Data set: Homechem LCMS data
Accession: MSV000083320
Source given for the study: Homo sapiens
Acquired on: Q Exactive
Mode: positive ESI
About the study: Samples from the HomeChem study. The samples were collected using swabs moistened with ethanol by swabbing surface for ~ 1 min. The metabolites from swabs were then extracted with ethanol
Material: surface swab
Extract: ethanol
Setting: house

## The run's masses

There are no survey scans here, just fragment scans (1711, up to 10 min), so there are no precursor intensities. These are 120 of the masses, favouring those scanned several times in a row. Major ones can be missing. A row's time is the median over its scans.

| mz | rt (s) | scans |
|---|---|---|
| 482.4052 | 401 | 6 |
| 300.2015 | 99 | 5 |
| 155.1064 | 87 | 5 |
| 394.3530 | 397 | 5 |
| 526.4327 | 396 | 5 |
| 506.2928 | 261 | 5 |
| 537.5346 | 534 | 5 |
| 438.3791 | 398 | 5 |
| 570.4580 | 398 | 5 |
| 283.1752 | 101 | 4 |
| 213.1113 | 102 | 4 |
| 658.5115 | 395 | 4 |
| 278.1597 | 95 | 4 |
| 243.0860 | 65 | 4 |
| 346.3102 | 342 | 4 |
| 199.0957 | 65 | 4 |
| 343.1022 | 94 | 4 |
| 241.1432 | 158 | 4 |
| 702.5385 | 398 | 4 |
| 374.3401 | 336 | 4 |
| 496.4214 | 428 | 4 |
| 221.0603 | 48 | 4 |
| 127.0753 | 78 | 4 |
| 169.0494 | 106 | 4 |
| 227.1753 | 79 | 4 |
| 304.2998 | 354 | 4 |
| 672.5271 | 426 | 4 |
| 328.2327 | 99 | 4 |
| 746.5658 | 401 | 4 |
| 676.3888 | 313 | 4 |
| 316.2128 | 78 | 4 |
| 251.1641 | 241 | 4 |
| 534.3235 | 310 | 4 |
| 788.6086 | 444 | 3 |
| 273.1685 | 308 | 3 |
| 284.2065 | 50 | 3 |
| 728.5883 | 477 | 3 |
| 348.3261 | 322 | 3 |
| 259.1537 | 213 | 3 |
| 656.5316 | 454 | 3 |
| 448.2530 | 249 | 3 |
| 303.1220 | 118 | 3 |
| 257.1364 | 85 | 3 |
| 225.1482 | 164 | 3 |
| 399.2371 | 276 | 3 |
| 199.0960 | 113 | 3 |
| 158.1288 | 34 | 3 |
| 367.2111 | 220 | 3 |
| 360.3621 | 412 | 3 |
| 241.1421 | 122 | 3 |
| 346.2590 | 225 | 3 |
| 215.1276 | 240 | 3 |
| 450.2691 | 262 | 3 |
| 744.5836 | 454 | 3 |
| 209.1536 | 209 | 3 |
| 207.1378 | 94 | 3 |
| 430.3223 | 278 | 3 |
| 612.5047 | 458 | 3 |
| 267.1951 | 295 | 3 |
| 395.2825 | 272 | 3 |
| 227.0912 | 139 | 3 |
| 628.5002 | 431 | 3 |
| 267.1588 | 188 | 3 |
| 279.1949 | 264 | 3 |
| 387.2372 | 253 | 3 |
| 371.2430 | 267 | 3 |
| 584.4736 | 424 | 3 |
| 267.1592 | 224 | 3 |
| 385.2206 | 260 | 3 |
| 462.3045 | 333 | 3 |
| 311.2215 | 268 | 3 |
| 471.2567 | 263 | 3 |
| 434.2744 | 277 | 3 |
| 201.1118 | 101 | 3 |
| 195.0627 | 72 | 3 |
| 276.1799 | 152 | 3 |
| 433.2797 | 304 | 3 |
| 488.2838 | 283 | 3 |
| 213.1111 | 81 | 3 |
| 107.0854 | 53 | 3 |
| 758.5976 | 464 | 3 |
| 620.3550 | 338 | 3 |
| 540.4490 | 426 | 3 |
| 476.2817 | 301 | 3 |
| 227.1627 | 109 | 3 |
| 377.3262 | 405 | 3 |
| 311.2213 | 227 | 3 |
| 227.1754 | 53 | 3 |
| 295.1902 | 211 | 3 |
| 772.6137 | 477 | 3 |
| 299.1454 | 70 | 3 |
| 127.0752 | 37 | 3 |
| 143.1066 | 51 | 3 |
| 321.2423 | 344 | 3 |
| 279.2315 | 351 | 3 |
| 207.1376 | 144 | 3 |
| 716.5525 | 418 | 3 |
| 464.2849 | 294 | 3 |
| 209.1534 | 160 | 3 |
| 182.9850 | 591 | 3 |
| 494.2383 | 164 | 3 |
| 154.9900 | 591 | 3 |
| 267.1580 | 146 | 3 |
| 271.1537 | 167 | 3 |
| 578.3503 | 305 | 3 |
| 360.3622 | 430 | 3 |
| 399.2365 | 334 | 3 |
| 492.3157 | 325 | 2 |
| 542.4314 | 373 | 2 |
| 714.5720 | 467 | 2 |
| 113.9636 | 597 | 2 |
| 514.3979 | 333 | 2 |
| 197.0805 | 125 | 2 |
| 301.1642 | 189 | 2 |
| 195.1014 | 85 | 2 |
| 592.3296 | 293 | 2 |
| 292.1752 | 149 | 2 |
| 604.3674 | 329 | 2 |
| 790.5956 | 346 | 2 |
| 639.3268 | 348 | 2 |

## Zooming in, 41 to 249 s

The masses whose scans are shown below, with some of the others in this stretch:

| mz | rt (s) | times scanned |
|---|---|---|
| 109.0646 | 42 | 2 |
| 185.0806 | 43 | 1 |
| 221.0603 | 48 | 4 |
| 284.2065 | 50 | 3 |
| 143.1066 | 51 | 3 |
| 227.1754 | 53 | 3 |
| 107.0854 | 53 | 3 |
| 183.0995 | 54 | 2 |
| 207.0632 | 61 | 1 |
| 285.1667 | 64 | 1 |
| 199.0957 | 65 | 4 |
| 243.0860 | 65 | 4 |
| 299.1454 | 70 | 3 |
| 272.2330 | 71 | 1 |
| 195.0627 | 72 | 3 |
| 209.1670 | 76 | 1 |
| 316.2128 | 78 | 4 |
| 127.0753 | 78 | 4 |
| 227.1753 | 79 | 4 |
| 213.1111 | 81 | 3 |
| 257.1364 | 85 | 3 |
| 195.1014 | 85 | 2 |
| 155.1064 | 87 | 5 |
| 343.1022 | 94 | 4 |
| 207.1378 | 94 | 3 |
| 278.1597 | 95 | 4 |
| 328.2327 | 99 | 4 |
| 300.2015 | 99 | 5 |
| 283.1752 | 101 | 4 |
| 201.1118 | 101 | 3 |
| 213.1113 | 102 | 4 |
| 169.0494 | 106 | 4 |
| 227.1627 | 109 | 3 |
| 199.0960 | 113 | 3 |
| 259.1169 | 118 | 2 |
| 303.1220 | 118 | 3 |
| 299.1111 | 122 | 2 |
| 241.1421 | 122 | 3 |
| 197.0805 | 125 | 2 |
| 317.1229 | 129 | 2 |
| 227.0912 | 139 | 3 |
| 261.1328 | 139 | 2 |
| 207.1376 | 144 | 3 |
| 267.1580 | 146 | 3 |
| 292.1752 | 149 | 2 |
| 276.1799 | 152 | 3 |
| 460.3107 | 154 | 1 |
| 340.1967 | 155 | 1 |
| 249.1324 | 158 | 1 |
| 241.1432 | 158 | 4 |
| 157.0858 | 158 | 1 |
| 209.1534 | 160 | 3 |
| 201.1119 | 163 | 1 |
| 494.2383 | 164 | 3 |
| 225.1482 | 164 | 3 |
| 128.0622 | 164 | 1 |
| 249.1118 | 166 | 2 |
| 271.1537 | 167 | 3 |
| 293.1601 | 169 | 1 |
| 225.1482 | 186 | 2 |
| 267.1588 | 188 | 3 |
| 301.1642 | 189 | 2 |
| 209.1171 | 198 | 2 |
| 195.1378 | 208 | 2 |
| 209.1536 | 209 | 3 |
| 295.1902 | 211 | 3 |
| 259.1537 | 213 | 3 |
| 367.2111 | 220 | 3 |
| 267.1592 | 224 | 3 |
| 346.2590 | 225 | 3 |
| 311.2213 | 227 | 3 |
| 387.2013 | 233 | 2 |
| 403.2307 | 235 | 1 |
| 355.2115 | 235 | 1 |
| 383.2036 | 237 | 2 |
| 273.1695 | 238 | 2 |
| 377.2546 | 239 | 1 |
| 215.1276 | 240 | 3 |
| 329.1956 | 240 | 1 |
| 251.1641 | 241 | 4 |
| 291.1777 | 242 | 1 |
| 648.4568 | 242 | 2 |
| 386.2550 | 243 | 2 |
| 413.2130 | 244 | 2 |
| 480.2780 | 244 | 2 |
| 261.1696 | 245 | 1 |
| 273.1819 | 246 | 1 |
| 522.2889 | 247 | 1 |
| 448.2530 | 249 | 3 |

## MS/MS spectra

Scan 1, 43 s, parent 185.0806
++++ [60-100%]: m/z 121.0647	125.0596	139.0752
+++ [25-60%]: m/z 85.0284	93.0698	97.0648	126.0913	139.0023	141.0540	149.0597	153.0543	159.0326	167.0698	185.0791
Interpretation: Mass differences fit CH4O to 153.0543, CH2O2 to 139.0752, C2H4O2 to 125.0596, CH2O2 + H2O to 121.0647. Small ions: 153.0543 C8H9O3+, 125.0596 C7H9O2+, 121.0647 C8H9O+, 97.0648 C6H9O+, 93.0698 C7H9+, 85.0284 C4H5O2+.

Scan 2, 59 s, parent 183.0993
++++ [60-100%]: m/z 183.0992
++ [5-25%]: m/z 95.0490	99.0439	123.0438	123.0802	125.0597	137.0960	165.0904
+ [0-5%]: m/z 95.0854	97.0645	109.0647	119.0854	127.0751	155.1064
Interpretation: Small ions: 155.1064 C9H15O2+, 127.0751 C7H11O2+, 125.0597 C7H9O2+, 123.0802 C8H11O+, 123.0438 C7H7O2+, 109.0647 C7H9O+, 97.0645 C6H9O+.

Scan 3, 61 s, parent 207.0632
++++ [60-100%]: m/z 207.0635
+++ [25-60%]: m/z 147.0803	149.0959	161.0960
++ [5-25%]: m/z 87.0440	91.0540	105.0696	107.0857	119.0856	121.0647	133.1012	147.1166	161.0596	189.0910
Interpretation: Tentative composition C9H12NaO4+. Another ion of the same compound would help confirm this.

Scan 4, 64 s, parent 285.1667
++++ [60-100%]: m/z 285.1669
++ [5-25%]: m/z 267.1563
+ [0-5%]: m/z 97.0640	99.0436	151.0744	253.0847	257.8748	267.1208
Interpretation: Tentative composition C13H26NaO5+.
Peak assignments:
  97.0640: C6H9O+
  99.0436: C5H7O2+
  151.0744: C9H11O2+
  267.1563: C13H24NaO4+ loss of H2O
  285.1669: C13H26NaO5+ (precursor)

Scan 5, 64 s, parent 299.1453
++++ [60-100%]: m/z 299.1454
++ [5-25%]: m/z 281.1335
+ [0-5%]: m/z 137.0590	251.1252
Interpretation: Tentative composition C12H30O2P3+.

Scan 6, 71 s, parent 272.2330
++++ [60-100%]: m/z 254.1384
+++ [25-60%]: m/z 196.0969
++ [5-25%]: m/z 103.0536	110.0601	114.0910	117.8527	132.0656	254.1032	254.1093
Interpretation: Small ions: 114.0910 C6H12NO+.

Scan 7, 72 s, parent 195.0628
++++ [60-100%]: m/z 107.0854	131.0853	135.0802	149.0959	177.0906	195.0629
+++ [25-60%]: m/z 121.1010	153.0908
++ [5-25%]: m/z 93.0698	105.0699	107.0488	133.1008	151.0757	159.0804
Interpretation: Tentative composition C8H12NaO4+.

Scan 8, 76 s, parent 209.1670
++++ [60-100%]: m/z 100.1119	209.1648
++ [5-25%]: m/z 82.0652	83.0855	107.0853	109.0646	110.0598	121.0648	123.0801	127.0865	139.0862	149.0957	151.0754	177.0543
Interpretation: Unassigned.

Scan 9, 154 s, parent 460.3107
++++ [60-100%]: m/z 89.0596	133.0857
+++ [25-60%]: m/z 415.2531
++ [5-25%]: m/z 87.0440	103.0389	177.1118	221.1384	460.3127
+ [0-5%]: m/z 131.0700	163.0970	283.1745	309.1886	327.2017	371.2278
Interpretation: [M+NH4]+ of C20H42O10; best candidate, uncertain: PEG-10EO, CCOCCOCCOCCOCCOCCOCCOCCOCCOCCO.
Chance of each structure for C20H42O10 [M+NH4]+:
  PEG-10EO, CCOCCOCCOCCOCCOCCOCCOCCOCCOCCO: 54%
  other: 46%
Peak assignments:
  87.0440: C4H7O2+
  89.0596: C4H9O2+
  103.0389: C4H7O3+
  131.0700: C6H11O3+
  133.0857: C6H13O3+
  177.1118: C8H17O4+
  221.1384: C10H21O5+
  371.2278: C16H35O9+ loss of C4H11NO
  415.2531: C18H39O10+ loss of C2H7N
  460.3127: C20H46NO10+ (precursor)

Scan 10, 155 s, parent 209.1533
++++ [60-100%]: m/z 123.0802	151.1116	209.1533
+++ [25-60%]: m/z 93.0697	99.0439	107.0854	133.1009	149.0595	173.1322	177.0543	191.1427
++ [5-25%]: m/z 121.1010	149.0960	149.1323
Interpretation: Ion C13H21O2+, likely [M+H]+ of C13H20O2; structure open.
Peak assignments:
  93.0697: C7H9+
  99.0439: C5H7O2+
  107.0854: C8H11+
  121.1010: C9H13+ loss of C4H8O2
  123.0802: C8H11O+ loss of C5H10O
  133.1009: C10H13+ loss of C3H8O2
  149.0960: C10H13O+ loss of C3H8O
  149.1323: C11H17+ loss of C2H4O2
  151.1116: C10H15O+ loss of C3H6O
  173.1322: C13H17+ loss of 2 H2O
  191.1427: C13H19O+ loss of H2O
  209.1533: C13H21O2+ (precursor)

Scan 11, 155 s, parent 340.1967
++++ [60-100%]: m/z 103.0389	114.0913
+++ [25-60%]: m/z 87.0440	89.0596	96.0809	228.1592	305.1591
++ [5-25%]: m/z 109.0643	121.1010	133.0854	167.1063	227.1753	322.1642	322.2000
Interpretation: Ion formula C14H30NO8+; adduct and structure open. This scan alone may not settle the call.
Peak assignments:
  87.0440: C4H7O2+
  89.0596: C4H9O2+
  103.0389: C4H7O3+
  109.0643: C7H9O+
  121.1010: C9H13+
  133.0854: C6H13O3+
  167.1063: C10H15O2+
  228.1592: C12H22NO3+
  305.1591: C14H25O7+ loss of H2O + NH3

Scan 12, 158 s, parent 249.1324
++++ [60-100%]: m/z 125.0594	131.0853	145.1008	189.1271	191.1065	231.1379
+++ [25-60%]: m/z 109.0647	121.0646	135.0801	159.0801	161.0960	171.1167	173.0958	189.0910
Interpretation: Tentative composition C11H21O6+. This scan alone may not settle the call.

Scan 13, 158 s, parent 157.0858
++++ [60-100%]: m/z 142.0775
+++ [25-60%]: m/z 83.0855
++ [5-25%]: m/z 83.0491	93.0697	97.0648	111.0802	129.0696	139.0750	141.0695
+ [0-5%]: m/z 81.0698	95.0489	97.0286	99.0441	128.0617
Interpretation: Ion C8H13O3+, likely [M+H]+ of C8H12O3; structure open.

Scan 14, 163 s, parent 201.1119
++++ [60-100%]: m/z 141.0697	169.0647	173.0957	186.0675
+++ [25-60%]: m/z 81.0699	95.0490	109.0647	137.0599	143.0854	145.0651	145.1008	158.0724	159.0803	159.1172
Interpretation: Ion formula C10H17O4+; adduct and structure open. This scan alone may not settle the call.

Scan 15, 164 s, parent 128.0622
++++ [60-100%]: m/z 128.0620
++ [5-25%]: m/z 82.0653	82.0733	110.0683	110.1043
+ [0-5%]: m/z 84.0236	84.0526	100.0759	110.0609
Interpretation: No annotation.

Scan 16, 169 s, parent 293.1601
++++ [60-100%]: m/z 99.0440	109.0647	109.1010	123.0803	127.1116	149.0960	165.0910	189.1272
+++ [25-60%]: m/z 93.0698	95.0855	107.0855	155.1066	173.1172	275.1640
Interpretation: A weak lead: MG 10:1;O3, C13H24O7, [M+H]+. This scan alone may not settle the call.
Peak assignments:
  93.0698: C7H9+
  95.0855: C7H11+
  99.0440: C5H7O2+
  107.0855: C8H11+
  109.0647: C7H9O+
  109.1010: C8H13+
  123.0803: C8H11O+
  127.1116: C8H15O+
  149.0960: C10H13O+
  155.1066: C9H15O2+
  165.0910: C10H13O2+
  173.1172: C9H17O3+

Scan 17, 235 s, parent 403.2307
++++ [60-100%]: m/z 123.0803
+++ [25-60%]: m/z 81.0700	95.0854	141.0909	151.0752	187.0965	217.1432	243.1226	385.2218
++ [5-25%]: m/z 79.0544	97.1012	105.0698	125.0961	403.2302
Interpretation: Candidate ion formulas, none certain: C20H35O8+ 0.80. If right, neutral C20H34O8, [M+H]+. Assuming C20H35O8+: fragments: 385.2218 C20H33O7+, 243.1226 C12H19O5+, 217.1432 C11H21O4+, 187.0965 C9H15O4+, 151.0752 C9H11O2+, 141.0909 C8H13O2+, 123.0803 C8H11O+, 105.0698 C8H9+, 97.1012 C7H13+, 95.0854 C7H11+, 81.0700 C6H9+, 79.0544 C6H7+.

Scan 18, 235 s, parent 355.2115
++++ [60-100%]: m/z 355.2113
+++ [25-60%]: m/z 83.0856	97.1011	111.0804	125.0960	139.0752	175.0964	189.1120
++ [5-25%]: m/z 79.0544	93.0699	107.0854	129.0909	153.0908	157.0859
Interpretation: Tentative composition C19H31O6+.
Peak assignments:
  79.0544: C6H7+
  83.0856: C6H11+
  93.0699: C7H9+
  97.1011: C7H13+
  107.0854: C8H11+
  111.0804: C7H11O+
  129.0909: C7H13O2+
  139.0752: C8H11O2+
  153.0908: C9H13O2+
  157.0859: C8H13O3+
  175.0964: C8H15O4+
  189.1120: C9H17O4+
  355.2113: C19H31O6+ (precursor)

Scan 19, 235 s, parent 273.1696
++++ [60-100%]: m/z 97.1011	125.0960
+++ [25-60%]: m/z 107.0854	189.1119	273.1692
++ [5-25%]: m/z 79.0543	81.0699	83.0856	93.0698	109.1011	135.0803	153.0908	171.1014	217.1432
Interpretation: Ion C14H25O5+, likely [M+H]+ of C14H24O5; structure open.
Peak assignments:
  79.0543: C6H7+
  81.0699: C6H9+
  83.0856: C6H11+
  93.0698: C7H9+
  97.1011: C7H13+
  107.0854: C8H11+
  109.1011: C8H13+
  153.0908: C9H13O2+
  171.1014: C9H15O3+
  189.1119: C9H17O4+ loss of C5H8O
  217.1432: C11H21O4+ loss of C3H4O
  273.1692: C14H25O5+ (precursor)

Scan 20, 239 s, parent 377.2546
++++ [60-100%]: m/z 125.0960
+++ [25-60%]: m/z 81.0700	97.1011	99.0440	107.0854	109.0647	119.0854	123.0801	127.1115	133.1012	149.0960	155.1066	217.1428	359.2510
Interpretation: Small ions: 155.1066 C9H15O2+, 149.0960 C10H13O+, 133.1012 C10H13+, 127.1115 C8H15O+, 123.0801 C8H11O+, 119.0854 C9H11+, 109.0647 C7H9O+, 107.0854 C8H11+, 99.0440 C5H7O2+, 97.1011 C7H13+, 81.0700 C6H9+. Candidate ion formulas, none certain: C20H33N4O3+ 0.47.

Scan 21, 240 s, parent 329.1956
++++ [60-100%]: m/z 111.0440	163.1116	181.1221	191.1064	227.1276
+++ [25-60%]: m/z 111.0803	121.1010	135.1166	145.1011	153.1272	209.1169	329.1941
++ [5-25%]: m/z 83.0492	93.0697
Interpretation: Tentative composition C17H29O6+. This spectrum alone may not be enough to confirm it.
Peak assignments:
  83.0492: C5H7O+
  93.0697: C7H9+
  111.0440: C6H7O2+
  111.0803: C7H11O+
  121.1010: C9H13+
  135.1166: C10H15+
  145.1011: C11H13+
  153.1272: C10H17O+
  163.1116: C11H15O+
  181.1221: C11H17O2+
  209.1169: C12H17O3+
  227.1276: C12H19O4+
  329.1941: C17H29O6+ (precursor)

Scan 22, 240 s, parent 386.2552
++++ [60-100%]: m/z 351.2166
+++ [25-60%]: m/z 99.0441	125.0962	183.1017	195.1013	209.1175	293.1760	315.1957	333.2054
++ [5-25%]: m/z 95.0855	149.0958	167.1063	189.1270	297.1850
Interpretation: Tentative composition C20H36NO6+.
Peak assignments:
  95.0855: C7H11+
  99.0441: C5H7O2+
  149.0958: C10H13O+
  167.1063: C10H15O2+
  183.1017: C10H15O3+
  189.1270: C13H17O+
  195.1013: C11H15O3+
  209.1175: C12H17O3+
  297.1850: C20H25O2+
  315.1957: C20H27O3+
  333.2054: C20H29O4+ loss of 2 H2O + NH3
  351.2166: C20H31O5+ loss of H2O + NH3

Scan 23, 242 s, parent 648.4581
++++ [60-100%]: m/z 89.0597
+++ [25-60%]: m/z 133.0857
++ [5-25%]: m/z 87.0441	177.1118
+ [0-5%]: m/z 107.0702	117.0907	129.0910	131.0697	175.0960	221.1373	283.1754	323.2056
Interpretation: Small ions: 133.0857 C6H13O3+, 89.0597 C4H9O2+, 87.0441 C4H7O2+. Candidate ion formulas, none certain: C34H67NO8P+ 0.81. If right, neutral C34H66NO8P, [M+H]+.

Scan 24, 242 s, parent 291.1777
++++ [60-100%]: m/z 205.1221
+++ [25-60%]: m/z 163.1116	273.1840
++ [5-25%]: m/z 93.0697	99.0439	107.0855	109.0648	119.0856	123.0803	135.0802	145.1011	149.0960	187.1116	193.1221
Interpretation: Small ions: 163.1116 C11H15O+, 149.0960 C10H13O+, 145.1011 C11H13+, 123.0803 C8H11O+, 119.0856 C9H11+, 109.0648 C7H9O+, 107.0855 C8H11+, 93.0697 C7H9+.

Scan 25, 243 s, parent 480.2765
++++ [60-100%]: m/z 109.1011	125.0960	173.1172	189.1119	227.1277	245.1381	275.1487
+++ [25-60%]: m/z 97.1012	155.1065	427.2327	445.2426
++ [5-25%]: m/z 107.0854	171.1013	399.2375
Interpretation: Small ions: 173.1172 C9H17O3+, 171.1013 C9H15O3+, 155.1065 C9H15O2+, 109.1011 C8H13+, 107.0854 C8H11+, 97.1012 C7H13+.

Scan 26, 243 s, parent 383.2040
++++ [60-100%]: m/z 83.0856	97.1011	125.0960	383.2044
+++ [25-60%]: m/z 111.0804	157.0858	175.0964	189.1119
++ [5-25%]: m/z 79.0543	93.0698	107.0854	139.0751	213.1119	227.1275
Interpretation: Tentative composition C18H32NaO7+. Another ion of the same compound would help confirm this.
Peak assignments:
  79.0543: C6H7+
  83.0856: C6H11+
  93.0698: C7H9+
  97.1011: C7H13+
  107.0854: C8H11+
  111.0804: C7H11O+
  139.0751: C8H11O2+
  157.0858: C8H13O3+
  175.0964: C8H15O4+
  189.1119: C9H17O4+
  213.1119: C11H17O4+
  227.1275: C12H19O4+
  383.2044: C18H32NaO7+ (precursor)

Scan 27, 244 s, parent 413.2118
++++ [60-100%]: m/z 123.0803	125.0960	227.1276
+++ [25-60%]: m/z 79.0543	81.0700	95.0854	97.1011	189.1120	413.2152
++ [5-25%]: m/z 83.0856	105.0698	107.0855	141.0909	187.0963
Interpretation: [M+NH4]+ of C20H29NO5S; best candidate, uncertain: latrunculin B, CC1=CC(=O)OC2CC(CCC(C)C=CCC1)OC(O)(C1CSC(=O)N1)C2. This scan alone may not settle the call.
Chance of each structure for C20H29NO5S [M+NH4]+:
  latrunculin B, CC1=CC(=O)OC2CC(CCC(C)C=CCC1)OC(O)(C1CSC(=O)N1)C2: 53%
  other: 47%
Peak assignments:
  79.0543: C6H7+
  81.0700: C6H9+
  83.0856: C6H11+
  95.0854: C7H11+
  97.1011: C7H13+
  105.0698: C8H9+
  107.0855: C8H11+
  123.0803: C8H11O+
  141.0909: C8H13O2+
  187.0963: C9H15O4+
  189.1120: C9H17O4+
  227.1276: C12H19O4+

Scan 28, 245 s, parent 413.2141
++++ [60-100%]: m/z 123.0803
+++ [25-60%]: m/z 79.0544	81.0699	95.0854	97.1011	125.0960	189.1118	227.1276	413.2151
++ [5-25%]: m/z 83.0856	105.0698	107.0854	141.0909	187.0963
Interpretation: Tentative composition C19H34NaO8+. Another ion of the same compound would help confirm this.
Peak assignments:
  79.0544: C6H7+
  81.0699: C6H9+
  83.0856: C6H11+
  95.0854: C7H11+
  97.1011: C7H13+
  105.0698: C8H9+
  107.0854: C8H11+
  123.0803: C8H11O+
  141.0909: C8H13O2+
  187.0963: C9H15O4+
  189.1118: C9H17O4+
  227.1276: C12H19O4+
  413.2151: C19H34NaO8+ (precursor)

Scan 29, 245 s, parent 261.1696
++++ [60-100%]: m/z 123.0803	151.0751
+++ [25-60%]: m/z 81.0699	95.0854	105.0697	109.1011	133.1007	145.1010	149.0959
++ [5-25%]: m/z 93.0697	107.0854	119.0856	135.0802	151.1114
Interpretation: Ion C13H25O5+, likely [M+H]+ of C13H24O5; structure open. This scan alone may not settle the call.
Chance of each structure for C13H24O5 [M+H]+:
  CCOC(=O)CCCCC(O)CCC(=O)OCC (in silico): 11%
  other: 89%
Peak assignments:
  81.0699: C6H9+
  93.0697: C7H9+
  95.0854: C7H11+
  105.0697: C8H9+
  107.0854: C8H11+
  109.1011: C8H13+
  119.0856: C9H11+
  123.0803: C8H11O+
  133.1007: C10H13+
  145.1010: C11H13+
  149.0959: C10H13O+
  151.1114: C10H15O+

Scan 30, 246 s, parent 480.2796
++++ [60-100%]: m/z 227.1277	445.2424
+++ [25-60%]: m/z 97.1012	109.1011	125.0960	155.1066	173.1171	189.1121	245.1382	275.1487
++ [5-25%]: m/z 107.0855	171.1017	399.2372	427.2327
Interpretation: Tentative composition C22H42NO10+.
Peak assignments:
  97.1012: C7H13+
  107.0855: C8H11+
  109.1011: C8H13+
  155.1066: C9H15O2+
  171.1017: C9H15O3+
  173.1171: C9H17O3+
  189.1121: C9H17O4+
  227.1277: C12H19O4+
  245.1382: C12H21O5+
  275.1487: C13H23O6+
  399.2372: C21H35O7+
  427.2327: C22H35O8+ loss of 2 H2O + NH3
  445.2424: C22H37O9+ loss of H2O + NH3

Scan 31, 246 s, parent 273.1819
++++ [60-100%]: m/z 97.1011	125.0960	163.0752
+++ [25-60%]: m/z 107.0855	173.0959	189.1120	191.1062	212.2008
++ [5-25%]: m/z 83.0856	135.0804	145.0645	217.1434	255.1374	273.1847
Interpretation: Small ions: 107.0855 C8H11+, 97.1011 C7H13+, 83.0856 C6H11+.

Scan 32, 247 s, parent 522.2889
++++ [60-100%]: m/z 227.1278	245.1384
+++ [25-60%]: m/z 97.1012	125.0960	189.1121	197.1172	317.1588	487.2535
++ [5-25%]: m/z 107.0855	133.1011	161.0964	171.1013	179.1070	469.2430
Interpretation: Tentative composition C24H44NO11+.
Peak assignments:
  97.1012: C7H13+
  107.0855: C8H11+
  133.1011: C10H13+
  161.0964: C11H13O+
  171.1013: C9H15O3+
  179.1070: C11H15O2+
  189.1121: C9H17O4+
  197.1172: C11H17O3+
  227.1278: C12H19O4+
  245.1384: C12H21O5+
  317.1588: C15H25O7+
  469.2430: C24H37O9+ loss of 2 H2O + NH3
  487.2535: C24H39O10+ loss of H2O + NH3

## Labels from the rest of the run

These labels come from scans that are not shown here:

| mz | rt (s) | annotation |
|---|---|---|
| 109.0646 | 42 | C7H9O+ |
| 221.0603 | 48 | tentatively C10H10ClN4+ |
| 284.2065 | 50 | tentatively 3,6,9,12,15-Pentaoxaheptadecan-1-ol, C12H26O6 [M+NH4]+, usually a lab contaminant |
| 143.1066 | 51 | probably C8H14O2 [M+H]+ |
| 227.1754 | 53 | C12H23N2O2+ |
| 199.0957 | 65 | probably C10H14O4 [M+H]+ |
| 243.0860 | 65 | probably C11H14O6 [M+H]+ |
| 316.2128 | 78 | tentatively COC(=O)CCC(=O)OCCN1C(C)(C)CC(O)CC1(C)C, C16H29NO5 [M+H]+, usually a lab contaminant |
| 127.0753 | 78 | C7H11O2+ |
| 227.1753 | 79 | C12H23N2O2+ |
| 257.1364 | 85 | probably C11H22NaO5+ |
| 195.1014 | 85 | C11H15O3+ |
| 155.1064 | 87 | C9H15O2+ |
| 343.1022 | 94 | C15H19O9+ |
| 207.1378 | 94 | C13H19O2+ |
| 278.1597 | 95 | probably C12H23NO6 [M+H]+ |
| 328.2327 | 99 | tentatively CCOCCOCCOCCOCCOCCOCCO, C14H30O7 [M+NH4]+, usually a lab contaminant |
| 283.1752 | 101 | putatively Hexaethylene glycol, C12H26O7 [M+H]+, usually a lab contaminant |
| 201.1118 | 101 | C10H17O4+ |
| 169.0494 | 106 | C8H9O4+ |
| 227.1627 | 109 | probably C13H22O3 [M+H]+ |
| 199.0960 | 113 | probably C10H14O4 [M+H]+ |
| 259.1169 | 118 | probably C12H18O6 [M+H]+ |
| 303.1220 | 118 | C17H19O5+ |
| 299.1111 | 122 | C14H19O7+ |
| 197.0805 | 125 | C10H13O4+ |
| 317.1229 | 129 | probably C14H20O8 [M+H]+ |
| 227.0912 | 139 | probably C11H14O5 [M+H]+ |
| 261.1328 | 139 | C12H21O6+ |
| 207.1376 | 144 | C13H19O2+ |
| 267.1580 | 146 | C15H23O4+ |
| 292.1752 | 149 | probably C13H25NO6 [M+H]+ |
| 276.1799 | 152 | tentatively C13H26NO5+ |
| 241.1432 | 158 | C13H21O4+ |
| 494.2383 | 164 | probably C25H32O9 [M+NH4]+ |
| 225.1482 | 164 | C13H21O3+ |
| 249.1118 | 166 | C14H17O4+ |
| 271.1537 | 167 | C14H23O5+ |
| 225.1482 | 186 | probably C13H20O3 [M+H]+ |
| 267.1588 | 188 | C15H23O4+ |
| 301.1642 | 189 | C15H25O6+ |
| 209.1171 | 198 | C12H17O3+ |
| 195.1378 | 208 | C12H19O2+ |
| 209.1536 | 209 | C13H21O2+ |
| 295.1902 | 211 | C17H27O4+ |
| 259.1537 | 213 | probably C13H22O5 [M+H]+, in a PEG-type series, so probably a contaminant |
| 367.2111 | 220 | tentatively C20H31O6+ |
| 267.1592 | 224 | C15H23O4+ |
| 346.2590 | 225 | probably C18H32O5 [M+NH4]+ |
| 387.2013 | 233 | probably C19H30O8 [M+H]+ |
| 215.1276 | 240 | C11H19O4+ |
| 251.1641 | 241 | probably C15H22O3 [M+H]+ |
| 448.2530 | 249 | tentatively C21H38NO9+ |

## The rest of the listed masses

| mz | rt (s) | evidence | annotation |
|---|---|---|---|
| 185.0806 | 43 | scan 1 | no label |
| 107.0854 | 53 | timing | probably [M+H-2H2O]+ of the molecule that gives 143.1066 (C8H14O2) |
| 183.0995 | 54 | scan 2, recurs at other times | no label (perhaps background, or a peak's tail) |
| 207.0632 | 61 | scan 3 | tentatively C9H12NaO4+ |
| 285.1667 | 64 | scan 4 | tentatively C13H26NaO5+ |
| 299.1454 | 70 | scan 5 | tentatively C12H30O2P3+ |
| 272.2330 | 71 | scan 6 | no label |
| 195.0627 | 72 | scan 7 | tentatively C8H12NaO4+ |
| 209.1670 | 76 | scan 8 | no label |
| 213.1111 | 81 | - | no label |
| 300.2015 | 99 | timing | probably [M+NH4]+ of the molecule that gives 283.1752 (putatively Hexaethylene glycol), usually a lab contaminant |
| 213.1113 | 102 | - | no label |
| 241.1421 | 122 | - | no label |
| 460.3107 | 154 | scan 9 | tentatively PEG-10EO, C20H42O10 [M+NH4]+, usually a lab contaminant |
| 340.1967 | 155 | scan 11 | probably C14H30NO8+ |
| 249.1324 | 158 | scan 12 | tentatively C11H21O6+ |
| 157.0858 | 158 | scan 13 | probably C8H12O3 [M+H]+ |
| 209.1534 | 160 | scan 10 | probably C13H20O2 [M+H]+ |
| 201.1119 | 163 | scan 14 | probably C10H17O4+ |
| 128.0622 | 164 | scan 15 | no label |
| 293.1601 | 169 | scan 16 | tentatively MG 10:1;O3, C13H24O7 [M+H]+ |
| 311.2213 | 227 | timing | probably [M+H-H2O]+ of the molecule that gives 346.2590 (C18H32O5) |
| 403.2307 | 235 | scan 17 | no label |
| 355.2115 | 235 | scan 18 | tentatively C19H31O6+ |
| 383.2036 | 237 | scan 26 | tentatively C18H32NaO7+ |
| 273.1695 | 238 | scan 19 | probably C14H24O5 [M+H]+ |
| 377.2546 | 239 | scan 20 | no label |
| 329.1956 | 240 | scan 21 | tentatively C17H29O6+ |
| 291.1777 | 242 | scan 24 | no label |
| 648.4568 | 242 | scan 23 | no label |
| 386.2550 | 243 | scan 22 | tentatively C20H36NO6+ |
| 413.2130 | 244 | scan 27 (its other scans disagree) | tentatively latrunculin B, C20H29NO5S [M+NH4]+ |
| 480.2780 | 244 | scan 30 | tentatively C22H42NO10+ |
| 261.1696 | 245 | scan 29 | probably C13H24O5 [M+H]+ |
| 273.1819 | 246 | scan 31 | no label |
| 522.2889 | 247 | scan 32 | tentatively C24H44NO11+ |

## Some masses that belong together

- At 51 s, 2 masses probably come from one molecule, C8H14O2: 143.1066 [M+H]+ and 107.0854 [M+H-2H2O]+.
- At 101 s, 2 masses probably come from one molecule, putatively Hexaethylene glycol (C12H26O7), usually a lab contaminant: 283.1752 [M+H]+ and 300.2015 [M+NH4]+.
- At 225 s, 2 masses probably come from one molecule, C18H32O5: 346.2590 [M+NH4]+ and 311.2213 [M+H-H2O]+.